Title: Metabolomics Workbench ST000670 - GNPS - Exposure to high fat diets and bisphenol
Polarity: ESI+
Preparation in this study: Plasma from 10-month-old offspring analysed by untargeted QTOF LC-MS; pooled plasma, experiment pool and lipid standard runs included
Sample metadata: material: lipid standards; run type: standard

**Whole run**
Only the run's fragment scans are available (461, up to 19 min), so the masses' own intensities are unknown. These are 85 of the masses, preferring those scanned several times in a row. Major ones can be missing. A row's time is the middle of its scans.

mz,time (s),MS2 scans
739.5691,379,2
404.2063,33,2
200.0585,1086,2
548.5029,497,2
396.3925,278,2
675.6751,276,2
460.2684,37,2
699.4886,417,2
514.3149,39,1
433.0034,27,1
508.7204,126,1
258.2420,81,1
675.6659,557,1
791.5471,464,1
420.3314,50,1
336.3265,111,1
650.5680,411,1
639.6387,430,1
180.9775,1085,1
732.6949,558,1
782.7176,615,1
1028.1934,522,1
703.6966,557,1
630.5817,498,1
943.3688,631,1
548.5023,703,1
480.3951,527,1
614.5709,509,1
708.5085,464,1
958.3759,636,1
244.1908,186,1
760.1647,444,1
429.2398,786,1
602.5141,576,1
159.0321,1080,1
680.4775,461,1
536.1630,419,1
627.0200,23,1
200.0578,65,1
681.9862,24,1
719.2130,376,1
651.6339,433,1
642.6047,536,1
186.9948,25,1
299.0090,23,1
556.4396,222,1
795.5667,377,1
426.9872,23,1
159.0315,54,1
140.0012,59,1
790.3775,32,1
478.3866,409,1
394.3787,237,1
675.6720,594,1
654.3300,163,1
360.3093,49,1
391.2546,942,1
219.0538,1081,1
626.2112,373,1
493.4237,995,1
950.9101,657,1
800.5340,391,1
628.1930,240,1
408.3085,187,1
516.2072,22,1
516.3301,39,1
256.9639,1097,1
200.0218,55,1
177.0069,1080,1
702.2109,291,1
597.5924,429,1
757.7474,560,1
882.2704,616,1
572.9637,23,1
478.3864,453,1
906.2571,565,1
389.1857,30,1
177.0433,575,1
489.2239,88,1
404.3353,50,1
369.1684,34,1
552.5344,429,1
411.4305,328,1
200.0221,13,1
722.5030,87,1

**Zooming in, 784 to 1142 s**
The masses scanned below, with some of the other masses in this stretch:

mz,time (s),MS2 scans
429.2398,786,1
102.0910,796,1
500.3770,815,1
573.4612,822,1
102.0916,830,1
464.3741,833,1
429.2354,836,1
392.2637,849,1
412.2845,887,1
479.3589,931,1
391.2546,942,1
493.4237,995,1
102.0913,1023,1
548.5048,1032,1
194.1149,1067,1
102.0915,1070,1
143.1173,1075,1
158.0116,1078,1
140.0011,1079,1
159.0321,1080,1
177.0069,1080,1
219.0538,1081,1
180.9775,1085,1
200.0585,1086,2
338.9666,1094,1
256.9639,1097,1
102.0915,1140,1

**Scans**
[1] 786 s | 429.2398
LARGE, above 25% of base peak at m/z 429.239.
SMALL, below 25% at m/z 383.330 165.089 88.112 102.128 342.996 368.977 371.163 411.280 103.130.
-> By mass alone: 102.128 C6H16N+, 88.112 C5H14N+.

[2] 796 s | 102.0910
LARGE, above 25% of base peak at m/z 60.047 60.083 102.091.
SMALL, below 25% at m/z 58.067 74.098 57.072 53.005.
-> Best ion formula, uncertain: C5H12NO+.

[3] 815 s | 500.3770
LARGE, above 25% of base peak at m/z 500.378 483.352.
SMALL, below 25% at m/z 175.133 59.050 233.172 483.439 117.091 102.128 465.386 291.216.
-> Tentatively PPG (8), CC(O)COC(C)COC(C)COC(C)COC(C)COC(C)COC(C)COC(C)CO or a related isomer (C24H50O9, [M+NH4]+). Class: Organooxygen compounds.
Possible structures for C24H50O9 [M+NH4]+ (probability):
PPG (8), CC(O)COC(C)COC(C)COC(C)COC(C)COC(C)COC(C)COC(C)CO, p=0.10
CC(O)COC(C)COC(C)COC(C)COCC(C)OCC(C)OCC(C)OCC(C)O, p=0.07
OCCCOCCCOCCCOCCCOCCCOCCCOCCCOCCCO, p=0.06
not listed, p=0.77
Annotated peaks:
117.091 C6H13O2+
175.133 C9H19O3+
483.352 C24H51O9+ (loss of NH3)
500.378 precursor

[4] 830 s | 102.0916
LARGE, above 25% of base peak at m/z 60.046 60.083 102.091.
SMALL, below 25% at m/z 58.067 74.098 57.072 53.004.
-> Best ion formula, uncertain: C5H12NO+.

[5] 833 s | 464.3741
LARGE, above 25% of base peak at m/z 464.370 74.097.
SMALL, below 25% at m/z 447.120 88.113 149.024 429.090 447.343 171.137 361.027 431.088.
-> Best ion formula, uncertain: C28H50NO4+.
Annotated peaks:
74.097 C4H12N+
88.113 C5H14N+
149.024 C8H5O3+
171.137 C10H19O2+
447.343 C28H47O4+ (loss of NH3)
464.370 precursor

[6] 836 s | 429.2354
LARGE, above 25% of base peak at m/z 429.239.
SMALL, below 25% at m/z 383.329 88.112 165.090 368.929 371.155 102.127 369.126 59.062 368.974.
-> By mass alone: 102.127 C6H16N+, 88.112 C5H14N+.

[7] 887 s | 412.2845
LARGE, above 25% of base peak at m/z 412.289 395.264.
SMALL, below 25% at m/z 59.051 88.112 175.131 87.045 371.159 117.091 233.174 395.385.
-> By mass alone: 88.112 C5H14N+, 87.045 C4H7O2+.

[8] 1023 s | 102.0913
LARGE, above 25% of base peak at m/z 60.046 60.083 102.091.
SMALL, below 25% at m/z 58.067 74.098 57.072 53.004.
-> Best ion formula, uncertain: C5H12NO+.

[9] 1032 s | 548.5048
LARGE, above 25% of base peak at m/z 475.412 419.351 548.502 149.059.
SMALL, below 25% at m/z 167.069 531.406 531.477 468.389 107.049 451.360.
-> [M+NH4]+ of C35H62O3; probably Irganox 1076, CCCCCCCCCCCCCCCCCCOC(=O)CCc1cc(C(C)(C)C)c(O)c(C(C)(C)C)c1 or a near isomer. Class: Fatty Acyls.
Annotated peaks:
107.049 C7H7O+
149.059 C9H9O2+
419.351 C27H47O3+
475.412 C31H55O3+ (loss of C4H11N)
531.477 C35H63O3+ (loss of NH3)
548.502 precursor

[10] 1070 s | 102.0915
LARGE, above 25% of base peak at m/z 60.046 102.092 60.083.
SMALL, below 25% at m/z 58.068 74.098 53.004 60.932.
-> Best ion formula, uncertain: C5H12NO+.

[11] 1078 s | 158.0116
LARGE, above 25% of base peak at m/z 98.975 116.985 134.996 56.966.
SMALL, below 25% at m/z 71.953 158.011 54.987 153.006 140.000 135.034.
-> Reads as inorganic or metal-containing ion.

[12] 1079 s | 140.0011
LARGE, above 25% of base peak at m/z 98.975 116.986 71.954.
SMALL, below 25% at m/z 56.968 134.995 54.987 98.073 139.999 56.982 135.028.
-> Reads as inorganic or metal-containing ion.

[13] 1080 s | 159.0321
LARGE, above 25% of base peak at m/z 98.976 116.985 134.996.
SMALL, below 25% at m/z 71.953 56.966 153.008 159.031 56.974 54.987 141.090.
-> Reads as inorganic or metal-containing ion.

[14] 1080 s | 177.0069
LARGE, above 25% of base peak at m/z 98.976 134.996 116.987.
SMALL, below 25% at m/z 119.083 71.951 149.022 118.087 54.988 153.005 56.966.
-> Likely calcium adduct ion: CaC4H9O5+.

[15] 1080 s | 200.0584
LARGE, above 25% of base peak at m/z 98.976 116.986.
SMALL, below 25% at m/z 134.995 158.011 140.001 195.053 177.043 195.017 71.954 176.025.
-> Likely calcium adduct ion: CaC7H14NO3+.

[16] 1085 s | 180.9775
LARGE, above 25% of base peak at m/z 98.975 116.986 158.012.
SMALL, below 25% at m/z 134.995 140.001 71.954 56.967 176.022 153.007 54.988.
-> Likely calcium adduct ion: CaC4H6O4Na+.

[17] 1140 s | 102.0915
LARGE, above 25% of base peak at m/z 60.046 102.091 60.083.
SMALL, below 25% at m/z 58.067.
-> Best ion formula, uncertain: C5H12NO+.

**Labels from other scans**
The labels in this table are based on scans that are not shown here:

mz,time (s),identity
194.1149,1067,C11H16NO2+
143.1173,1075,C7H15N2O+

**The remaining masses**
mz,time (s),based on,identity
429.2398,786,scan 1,unlabelled
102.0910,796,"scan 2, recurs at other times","tentatively C5H12NO+ (perhaps background, or a peak's tail)"
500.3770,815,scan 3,"tentatively PPG (8) or an isomer, C24H50O9 [M+NH4]+, usually a lab contaminant"
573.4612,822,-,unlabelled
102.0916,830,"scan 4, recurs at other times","tentatively C5H12NO+ (perhaps background, or a peak's tail)"
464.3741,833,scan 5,tentatively C28H50NO4+
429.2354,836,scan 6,unlabelled
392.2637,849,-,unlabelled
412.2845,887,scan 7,unlabelled
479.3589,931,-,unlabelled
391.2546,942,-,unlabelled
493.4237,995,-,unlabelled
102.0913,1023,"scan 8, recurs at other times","tentatively C5H12NO+ (perhaps background, or a peak's tail)"
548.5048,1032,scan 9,"likely Irganox 1076 or an isomer, C35H62O3 [M+NH4]+, usually a lab contaminant"
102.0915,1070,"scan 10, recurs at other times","tentatively C5H12NO+ (perhaps background, or a peak's tail)"
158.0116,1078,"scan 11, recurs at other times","probably an inorganic or metal-containing ion (perhaps background, or a peak's tail)"
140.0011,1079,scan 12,probably an inorganic or metal-containing ion
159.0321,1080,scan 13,probably an inorganic or metal-containing ion
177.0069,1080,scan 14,probably a calcium adduct ion
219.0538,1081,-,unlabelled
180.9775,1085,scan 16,probably a calcium adduct ion
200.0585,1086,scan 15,probably a calcium adduct ion
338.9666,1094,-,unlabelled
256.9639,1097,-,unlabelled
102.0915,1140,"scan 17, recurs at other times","tentatively C5H12NO+ (perhaps background, or a peak's tail)"